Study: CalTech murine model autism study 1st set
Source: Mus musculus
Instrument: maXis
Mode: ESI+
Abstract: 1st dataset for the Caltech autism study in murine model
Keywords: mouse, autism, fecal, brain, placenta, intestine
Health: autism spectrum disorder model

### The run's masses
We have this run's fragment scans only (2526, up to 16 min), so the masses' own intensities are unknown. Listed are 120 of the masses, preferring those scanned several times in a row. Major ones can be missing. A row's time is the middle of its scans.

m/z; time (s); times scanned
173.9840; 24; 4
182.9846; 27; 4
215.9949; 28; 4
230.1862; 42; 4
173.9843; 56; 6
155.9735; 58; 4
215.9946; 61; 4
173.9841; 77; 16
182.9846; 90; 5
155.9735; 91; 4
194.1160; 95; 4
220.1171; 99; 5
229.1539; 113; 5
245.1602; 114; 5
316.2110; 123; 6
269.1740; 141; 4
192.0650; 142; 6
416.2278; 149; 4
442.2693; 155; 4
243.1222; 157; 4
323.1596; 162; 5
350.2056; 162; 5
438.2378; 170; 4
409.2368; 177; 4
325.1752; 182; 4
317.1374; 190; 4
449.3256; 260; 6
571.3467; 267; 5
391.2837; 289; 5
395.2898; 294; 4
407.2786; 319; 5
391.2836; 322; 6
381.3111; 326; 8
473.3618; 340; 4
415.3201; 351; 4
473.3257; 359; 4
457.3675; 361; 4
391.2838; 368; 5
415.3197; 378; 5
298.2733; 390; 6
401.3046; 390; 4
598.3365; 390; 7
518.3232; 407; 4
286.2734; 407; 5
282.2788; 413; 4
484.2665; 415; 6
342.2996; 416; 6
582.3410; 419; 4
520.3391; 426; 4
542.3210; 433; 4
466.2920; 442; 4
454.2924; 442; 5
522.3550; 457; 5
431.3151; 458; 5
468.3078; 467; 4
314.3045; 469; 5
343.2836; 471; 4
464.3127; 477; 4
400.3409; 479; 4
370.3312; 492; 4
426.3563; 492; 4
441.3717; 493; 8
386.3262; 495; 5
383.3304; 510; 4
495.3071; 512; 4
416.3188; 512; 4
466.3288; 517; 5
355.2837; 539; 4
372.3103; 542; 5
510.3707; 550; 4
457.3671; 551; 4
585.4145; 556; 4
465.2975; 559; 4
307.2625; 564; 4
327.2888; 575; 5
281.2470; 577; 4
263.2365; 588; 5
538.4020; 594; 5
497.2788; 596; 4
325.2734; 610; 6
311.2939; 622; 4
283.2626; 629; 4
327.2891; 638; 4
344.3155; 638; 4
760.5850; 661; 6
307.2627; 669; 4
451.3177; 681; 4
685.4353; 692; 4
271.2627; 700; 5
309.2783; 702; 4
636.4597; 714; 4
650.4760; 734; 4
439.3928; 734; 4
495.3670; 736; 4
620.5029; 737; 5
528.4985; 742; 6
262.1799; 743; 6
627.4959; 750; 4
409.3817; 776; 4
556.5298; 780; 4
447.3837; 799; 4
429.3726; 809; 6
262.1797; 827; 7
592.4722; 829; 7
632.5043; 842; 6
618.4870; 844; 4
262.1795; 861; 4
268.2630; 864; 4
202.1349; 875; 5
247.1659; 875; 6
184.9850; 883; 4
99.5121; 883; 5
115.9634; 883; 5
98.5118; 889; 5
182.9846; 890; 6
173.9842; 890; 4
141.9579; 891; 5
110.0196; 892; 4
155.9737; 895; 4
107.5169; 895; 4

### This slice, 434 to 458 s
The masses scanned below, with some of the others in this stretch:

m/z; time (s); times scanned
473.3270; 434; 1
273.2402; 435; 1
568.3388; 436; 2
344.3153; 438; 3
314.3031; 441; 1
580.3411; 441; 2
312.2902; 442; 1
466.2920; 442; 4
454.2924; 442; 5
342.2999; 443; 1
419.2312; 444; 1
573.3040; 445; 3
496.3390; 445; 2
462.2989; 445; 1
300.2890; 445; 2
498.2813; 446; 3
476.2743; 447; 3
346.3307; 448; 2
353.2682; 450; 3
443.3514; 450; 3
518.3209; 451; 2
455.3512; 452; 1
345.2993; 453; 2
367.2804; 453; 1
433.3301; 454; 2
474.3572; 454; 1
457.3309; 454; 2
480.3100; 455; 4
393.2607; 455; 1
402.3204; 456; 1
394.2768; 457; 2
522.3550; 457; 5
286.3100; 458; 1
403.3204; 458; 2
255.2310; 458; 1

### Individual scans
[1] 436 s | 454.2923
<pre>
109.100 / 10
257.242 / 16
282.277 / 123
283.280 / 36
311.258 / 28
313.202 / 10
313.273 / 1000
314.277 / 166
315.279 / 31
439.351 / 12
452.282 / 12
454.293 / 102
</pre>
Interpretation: Lipid: LPE 16:0 (C21H44NO7P, [M+H]+).
Peak assignments:
- 454.293 = precursor
- 313.273 = C19H37O3+
- 282.277 = C18H36NO+

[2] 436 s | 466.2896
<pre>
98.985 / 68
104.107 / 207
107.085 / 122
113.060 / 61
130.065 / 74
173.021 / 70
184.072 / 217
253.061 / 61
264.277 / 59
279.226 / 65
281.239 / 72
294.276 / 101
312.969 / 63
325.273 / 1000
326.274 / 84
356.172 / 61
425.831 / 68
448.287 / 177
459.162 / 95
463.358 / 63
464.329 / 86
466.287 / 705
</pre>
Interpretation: Precursor ion composition C22H45NO7P+; no structure assigned.
Peak assignments:
- 466.287 = precursor
- 325.273 = C20H37O3+
- 253.061 = C12H14O4P+
- 184.072 = C5H15NO4P+
- 173.021 = C3H10O6P+
- 130.065 = C9H8N+
- 113.060 = C6H9O2+
- 107.085 = C8H11+
- 104.107 = C5H14NO+

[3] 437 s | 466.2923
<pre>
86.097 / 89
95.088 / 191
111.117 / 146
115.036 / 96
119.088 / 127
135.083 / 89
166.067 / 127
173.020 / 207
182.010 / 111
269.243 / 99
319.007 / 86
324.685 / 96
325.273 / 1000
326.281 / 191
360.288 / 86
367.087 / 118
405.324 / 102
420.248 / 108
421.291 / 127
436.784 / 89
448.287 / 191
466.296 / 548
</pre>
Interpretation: [M+H]+ of LPE 17:1, C22H44NO7P (rule-based lipid annotation). Double-bond position and branching are not determined.
Peak assignments:
- 466.296 = precursor
- 420.248 = C20H39NO6P+ loss of C2H6O
- 325.273 = C20H37O3+
- 173.020 = C3H10O6P+
- 111.117 = C8H15+

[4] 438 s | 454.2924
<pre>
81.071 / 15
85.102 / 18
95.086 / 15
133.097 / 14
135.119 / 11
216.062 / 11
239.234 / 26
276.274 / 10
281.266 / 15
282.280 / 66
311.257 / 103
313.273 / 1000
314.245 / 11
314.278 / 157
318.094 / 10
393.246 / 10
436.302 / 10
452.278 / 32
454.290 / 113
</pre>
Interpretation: LPE 16:0, C21H44NO7P, [M+H]+; lysophosphatidylethanolamine by its class-specific fragments.
Peak assignments:
- 454.290 = precursor
- 313.273 = C19H37O3+
- 311.257 = C19H35O3+
- 282.280 = C18H36NO+

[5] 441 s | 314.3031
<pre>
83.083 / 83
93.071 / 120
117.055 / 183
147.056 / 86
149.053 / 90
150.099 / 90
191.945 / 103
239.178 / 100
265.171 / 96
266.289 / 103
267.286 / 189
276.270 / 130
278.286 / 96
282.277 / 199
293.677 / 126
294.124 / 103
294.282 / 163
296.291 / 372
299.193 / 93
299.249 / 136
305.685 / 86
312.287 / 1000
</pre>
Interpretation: Losses from the precursor: CH4O to 282.277. By mass alone: 93.071 C7H9+.

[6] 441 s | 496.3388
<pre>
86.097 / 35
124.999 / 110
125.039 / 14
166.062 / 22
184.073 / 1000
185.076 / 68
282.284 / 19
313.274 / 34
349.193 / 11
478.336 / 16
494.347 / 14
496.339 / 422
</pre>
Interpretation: Ion formula C24H51NO7P+; adduct and structure open. (p = 0.99).
Peak assignments:
- 496.339 = precursor
- 184.073 = C5H15NO4P+
- 124.999 = C2H6O4P+

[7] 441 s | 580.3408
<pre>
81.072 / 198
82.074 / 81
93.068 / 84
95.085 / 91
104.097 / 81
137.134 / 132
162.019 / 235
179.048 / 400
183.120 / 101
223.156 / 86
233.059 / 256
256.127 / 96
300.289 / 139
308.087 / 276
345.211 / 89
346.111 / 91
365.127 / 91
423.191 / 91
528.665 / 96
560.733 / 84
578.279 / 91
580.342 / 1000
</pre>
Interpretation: Best ion formula, uncertain: C30H50N3O6S+. (p = 0.59).
Peak assignments:
- 580.342 = precursor
- 423.191 = C21H31N2O5S+
- 365.127 = C18H23NO5S+•
- 345.211 = C21H31NOS+•
- 308.087 = C13H14N3O6+
- 300.289 = C18H38NO2+
- 256.127 = C17H20S+•
- 223.156 = C13H21NO2+•
- 183.120 = C11H19S+
- 95.085 = C7H11+
Chance of each structure for C30H49N3O6S [M+H]+:
- CC(C)=CCCC(C)=CCCC(C)=CCCC(C)=CCNC(CCC(=O)NC(CS)C(=O)NCC(=O)O)C(=O)O: 38%
- CC(C)=CCCC(C)=CCCC(C)=CCCC(C)=CCSCC(NC(=O)CCC(N)C(=O)O)C(=O)NCC(=O)O: 15%
- something else: 47%

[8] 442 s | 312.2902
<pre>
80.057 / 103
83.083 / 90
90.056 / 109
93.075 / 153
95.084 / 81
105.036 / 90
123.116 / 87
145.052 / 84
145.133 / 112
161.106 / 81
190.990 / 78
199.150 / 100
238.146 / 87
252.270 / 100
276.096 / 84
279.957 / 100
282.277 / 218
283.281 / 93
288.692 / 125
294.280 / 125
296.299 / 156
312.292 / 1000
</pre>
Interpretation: Losses from the precursor: H2O to 294.280, C2H4O2 to 252.270.

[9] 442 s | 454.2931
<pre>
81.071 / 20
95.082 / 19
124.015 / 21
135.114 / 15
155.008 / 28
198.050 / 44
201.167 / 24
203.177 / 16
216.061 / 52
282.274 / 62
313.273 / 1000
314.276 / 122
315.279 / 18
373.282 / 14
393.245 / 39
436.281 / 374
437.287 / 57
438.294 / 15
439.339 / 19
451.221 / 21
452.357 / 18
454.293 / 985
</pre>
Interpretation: LPE 16:0, C21H44NO7P, [M+H]+; lysophosphatidylethanolamine by its class-specific fragments.
Peak assignments:
- 454.293 = precursor
- 436.281 = C21H43NO6P+ loss of H2O
- 313.273 = C19H37O3+

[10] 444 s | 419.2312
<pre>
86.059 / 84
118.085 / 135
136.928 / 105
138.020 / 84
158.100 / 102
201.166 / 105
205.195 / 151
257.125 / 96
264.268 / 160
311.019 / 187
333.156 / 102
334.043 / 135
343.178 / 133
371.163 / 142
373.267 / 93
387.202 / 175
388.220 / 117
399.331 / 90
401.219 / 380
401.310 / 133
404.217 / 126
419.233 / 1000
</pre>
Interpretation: Losses from the precursor: H2O to 401.219. By mass alone: 86.059 C4H8NO+.

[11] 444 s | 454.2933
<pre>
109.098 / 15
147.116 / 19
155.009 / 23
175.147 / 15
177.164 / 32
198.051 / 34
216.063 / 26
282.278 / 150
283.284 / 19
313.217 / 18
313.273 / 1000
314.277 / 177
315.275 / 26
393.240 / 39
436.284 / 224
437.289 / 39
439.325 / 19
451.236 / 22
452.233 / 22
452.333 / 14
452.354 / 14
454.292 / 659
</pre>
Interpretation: Fragments are those of a lysophosphatidylethanolamine. Mass fits LPE 16:0, C21H44NO7P, as [M+H]+. Branching and the place of the chain on the backbone are not determined.
Peak assignments:
- 454.292 = precursor
- 436.284 = C21H43NO6P+ loss of H2O
- 313.273 = C19H37O3+
- 282.278 = C18H36NO+

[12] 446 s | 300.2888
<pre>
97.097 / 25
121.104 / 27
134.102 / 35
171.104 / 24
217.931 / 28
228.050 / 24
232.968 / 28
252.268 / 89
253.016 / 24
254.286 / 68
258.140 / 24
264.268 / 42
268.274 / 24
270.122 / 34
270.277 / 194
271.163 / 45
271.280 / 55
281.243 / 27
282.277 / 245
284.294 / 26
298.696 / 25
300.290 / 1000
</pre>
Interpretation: Ion C18H38NO2+, likely [M+H]+ of C18H37NO2; structure open. (p = 0.91).
Peak assignments:
- 300.290 = precursor
- 282.277 = C18H36NO+ loss of H2O
- 270.277 = C17H36NO+ loss of CH2O
- 264.268 = C18H34N+ loss of 2 H2O
- 252.268 = C17H34N+ loss of CH4O2

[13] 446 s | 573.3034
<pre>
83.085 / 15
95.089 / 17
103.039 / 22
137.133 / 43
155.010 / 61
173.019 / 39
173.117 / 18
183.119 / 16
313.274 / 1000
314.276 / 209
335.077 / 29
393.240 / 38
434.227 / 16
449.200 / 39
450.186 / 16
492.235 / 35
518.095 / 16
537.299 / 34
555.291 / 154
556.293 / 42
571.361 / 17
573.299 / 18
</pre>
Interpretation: Probably LPI 16:0, C25H49O12P, as [M+H]+. (p = 0.87).
Peak assignments:
- 573.299 = precursor
- 555.291 = C25H48O11P+ loss of H2O
- 313.274 = C19H37O3+
- 155.010 = C3H8O5P+

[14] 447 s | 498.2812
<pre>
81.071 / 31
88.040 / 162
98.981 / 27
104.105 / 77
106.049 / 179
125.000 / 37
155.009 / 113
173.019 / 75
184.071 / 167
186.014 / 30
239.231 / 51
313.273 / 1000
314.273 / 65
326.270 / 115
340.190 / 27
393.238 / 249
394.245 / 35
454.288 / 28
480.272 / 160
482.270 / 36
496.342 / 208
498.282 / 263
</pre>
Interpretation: Tentatively the lipid LPS 16:0 (C22H44NO9P, [M+H]+). (p = 0.64).
Peak assignments:
- 498.282 = precursor
- 480.272 = C22H43NO8P+ loss of H2O
- 393.238 = C19H38O6P+
- 326.270 = C19H36NO3+
- 313.273 = C19H37O3+
- 155.009 = C3H8O5P+
- 106.049 = C3H8NO3+
- 88.040 = C3H6NO2+

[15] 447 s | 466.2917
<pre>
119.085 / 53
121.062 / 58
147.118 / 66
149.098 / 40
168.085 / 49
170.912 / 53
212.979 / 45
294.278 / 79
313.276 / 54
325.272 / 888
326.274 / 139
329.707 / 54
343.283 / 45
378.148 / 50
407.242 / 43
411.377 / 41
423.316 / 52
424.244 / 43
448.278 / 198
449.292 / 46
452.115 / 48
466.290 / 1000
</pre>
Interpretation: [M+H]+ of LPE 17:1, C22H44NO7P (rule-based lipid annotation).
Peak assignments:
- 466.290 = precursor
- 424.244 = C19H39NO7P+ loss of C3H6
- 343.283 = C20H39O4+
- 325.272 = C20H37O3+
- 294.278 = C19H36NO+
- 119.085 = C9H11+

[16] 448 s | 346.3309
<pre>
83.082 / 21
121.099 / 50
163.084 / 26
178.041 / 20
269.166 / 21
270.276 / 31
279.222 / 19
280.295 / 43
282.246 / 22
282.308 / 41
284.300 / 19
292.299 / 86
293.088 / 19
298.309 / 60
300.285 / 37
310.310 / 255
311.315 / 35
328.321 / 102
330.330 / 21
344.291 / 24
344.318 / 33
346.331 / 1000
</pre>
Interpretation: Ion formula C20H44NO3+; adduct and structure open. (p = 0.97).
Peak assignments:
- 346.331 = precursor
- 328.321 = C20H42NO2+ loss of H2O
- 310.310 = C20H40NO+ loss of 2 H2O
- 298.309 = C19H40NO+ loss of CH4O2
- 292.299 = C20H38N+ loss of 3 H2O

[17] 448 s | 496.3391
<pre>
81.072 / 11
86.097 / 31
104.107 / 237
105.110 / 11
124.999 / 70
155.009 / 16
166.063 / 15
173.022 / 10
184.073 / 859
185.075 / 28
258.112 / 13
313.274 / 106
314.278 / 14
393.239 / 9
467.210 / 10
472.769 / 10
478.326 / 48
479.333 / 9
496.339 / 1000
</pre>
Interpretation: lysophosphatidylcholine; LPC 16:0; C24H50NO7P; [M+H]+.
Peak assignments:
- 496.339 = precursor
- 478.326 = C24H49NO6P+ loss of H2O
- 313.274 = C19H37O3+
- 184.073 = C5H15NO4P+
- 124.999 = C2H6O4P+
- 104.107 = C5H14NO+

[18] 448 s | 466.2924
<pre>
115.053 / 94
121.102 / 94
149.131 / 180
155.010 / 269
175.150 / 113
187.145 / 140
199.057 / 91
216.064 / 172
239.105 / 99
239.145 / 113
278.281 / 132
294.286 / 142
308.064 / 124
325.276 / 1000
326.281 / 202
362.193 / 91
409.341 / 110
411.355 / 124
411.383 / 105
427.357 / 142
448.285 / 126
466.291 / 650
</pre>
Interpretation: LPE 17:1, C22H44NO7P, [M+H]+; lysophosphatidylethanolamine by its class-specific fragments.
Peak assignments:
- 466.291 = precursor
- 155.010 = C3H8O5P+
- 121.102 = C9H13+

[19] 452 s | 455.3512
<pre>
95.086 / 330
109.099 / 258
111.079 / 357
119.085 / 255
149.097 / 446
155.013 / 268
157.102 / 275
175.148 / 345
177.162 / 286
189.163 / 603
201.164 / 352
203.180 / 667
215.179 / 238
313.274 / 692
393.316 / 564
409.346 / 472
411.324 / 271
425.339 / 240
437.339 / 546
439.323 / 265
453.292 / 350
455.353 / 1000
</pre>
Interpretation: Ion formula C30H47O3+; adduct and structure open. (p = 1.00). Class: Prenol lipids.
Peak assignments:
- 455.353 = precursor
- 437.339 = C30H45O2+ loss of H2O
- 425.339 = C29H45O2+ loss of CH2O
- 411.324 = C28H43O2+ loss of C2H4O
- 409.346 = C29H45O+ loss of CH2O2
- 393.316 = C28H41O+ loss of C2H6O2
- 313.274 = C19H37O3+
- 215.179 = C16H23+
- 203.180 = C15H23+
- 201.164 = C15H21+
- 189.163 = C14H21+
- 175.148 = C13H19+
- 119.085 = C9H11+
- 95.086 = C7H11+

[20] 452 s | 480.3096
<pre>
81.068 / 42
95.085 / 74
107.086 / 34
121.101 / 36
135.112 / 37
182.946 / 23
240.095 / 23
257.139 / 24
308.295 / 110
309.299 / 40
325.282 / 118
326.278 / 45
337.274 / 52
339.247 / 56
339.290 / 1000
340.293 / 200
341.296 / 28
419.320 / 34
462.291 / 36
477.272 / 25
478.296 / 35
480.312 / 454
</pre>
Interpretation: Fragments are those of a lysophosphatidylethanolamine. Mass fits LPE 18:1, C23H46NO7P, as [M+H]+. Double-bond position and branching are not determined.
Peak assignments:
- 480.312 = precursor
- 339.290 = C21H39O3+
- 337.274 = C21H37O3+
- 308.295 = C20H38NO+
- 95.085 = C7H11+

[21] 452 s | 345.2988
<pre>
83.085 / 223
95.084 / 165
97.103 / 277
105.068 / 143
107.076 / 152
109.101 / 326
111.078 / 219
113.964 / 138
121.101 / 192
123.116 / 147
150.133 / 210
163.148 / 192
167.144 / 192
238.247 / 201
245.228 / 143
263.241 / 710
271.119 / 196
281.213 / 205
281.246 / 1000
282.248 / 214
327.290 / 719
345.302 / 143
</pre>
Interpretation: Ion formula C20H41O4+; adduct and structure open.

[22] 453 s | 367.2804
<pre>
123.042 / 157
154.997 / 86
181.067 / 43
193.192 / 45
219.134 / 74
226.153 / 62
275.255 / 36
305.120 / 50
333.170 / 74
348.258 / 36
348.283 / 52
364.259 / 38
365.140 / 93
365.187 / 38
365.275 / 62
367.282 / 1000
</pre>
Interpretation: Ion formula C20H40NaO4+; adduct and structure open. This ion alone may not settle the call.

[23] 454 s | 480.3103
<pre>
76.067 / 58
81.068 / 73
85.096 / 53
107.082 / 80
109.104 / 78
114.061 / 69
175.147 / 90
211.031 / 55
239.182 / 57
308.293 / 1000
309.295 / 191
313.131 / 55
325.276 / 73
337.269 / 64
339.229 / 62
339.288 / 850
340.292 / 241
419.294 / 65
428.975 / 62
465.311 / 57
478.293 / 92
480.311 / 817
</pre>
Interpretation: Fragments are those of a lysophosphatidylethanolamine. Mass fits LPE 18:1, C23H46NO7P, as [M+H]+.
Peak assignments:
- 480.311 = precursor
- 339.288 = C21H39O3+
- 339.229 = C16H36O5P+
- 308.293 = C20H38NO+
- 175.147 = C13H19+

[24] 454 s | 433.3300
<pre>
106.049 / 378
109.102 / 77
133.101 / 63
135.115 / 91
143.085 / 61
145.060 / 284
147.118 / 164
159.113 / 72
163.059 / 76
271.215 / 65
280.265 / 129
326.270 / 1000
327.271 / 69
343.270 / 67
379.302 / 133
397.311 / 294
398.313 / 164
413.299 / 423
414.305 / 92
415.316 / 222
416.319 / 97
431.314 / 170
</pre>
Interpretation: Ion formula C27H45O4+; adduct and structure open. Some main peaks are unassigned, so the spectrum may be mixed.

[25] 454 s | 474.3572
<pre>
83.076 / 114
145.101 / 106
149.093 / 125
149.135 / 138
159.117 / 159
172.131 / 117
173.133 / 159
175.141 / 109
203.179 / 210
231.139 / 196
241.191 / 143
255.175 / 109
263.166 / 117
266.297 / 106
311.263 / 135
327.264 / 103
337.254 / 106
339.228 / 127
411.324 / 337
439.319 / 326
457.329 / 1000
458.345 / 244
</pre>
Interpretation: Ion formula C29H48NO4+; adduct and structure open. (p = 0.99).
Peak assignments:
- 457.329 = C29H45O4+ loss of NH3
- 439.319 = C29H43O3+ loss of H2O + NH3
- 411.324 = C28H43O2+ loss of CH5NO2
- 255.175 = C18H23O+
- 203.179 = C15H23+
- 173.133 = C13H17+
- 159.117 = C12H15+
- 145.101 = C11H13+

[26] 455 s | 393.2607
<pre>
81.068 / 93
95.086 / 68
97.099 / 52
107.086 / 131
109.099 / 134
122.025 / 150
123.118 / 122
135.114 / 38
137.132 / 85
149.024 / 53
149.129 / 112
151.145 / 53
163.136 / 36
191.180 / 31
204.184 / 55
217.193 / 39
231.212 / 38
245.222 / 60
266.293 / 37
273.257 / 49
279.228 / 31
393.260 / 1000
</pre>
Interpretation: Best ion formula, uncertain: C21H38NaO5+. This ion alone may not settle the call.

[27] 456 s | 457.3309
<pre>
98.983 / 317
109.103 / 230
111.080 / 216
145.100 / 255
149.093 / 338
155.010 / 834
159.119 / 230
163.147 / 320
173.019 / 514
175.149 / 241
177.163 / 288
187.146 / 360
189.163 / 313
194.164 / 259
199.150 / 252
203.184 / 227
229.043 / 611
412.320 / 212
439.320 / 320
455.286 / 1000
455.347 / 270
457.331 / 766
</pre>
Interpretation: Best ion formula, uncertain: C29H45O4+. A better scan would help confirm this. Some main peaks are unassigned, so the spectrum may be mixed.

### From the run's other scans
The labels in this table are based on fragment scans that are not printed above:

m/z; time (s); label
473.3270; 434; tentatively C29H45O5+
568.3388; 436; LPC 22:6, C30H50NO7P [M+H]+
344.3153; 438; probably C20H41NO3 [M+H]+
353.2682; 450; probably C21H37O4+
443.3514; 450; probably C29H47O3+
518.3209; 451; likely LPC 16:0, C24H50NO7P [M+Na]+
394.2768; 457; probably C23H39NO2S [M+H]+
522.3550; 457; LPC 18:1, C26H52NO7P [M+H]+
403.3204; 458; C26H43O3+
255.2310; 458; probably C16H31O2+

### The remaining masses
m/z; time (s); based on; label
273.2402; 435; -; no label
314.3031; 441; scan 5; no label
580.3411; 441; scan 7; tentatively C30H50N3O6S+
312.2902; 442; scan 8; no label
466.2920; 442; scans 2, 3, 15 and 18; LPE 17:1, C22H44NO7P [M+H]+
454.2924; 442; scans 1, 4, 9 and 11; LPE 16:0, C21H44NO7P [M+H]+
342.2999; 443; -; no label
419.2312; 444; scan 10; no label
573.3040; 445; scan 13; likely LPI 16:0, C25H49O12P [M+H]+
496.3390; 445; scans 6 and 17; LPC 16:0, C24H50NO7P [M+H]+
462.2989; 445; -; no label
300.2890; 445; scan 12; probably C18H37NO2 [M+H]+
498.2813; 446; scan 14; tentatively LPS 16:0, C22H44NO9P [M+H]+
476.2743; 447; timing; probably [M+Na]+ of the molecule that gives 454.2924 (LPE 16:0)
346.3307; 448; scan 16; C20H44NO3+
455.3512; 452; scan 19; C30H47O3+
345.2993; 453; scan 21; probably C20H41O4+
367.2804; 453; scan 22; probably C20H40NaO4+
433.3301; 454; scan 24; probably C27H45O4+ (the spectrum may be mixed)
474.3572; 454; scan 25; C29H48NO4+
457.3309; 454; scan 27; tentatively C29H45O4+ (the spectrum may be mixed)
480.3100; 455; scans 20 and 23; LPE 18:1, C23H46NO7P [M+H]+
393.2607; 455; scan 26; tentatively C21H38NaO5+
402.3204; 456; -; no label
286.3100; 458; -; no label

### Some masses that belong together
- At 442 s, 2 masses probably come from one molecule, LPE 16:0 (C21H44NO7P): 454.2924 [M+H]+ and 476.2743 [M+Na]+.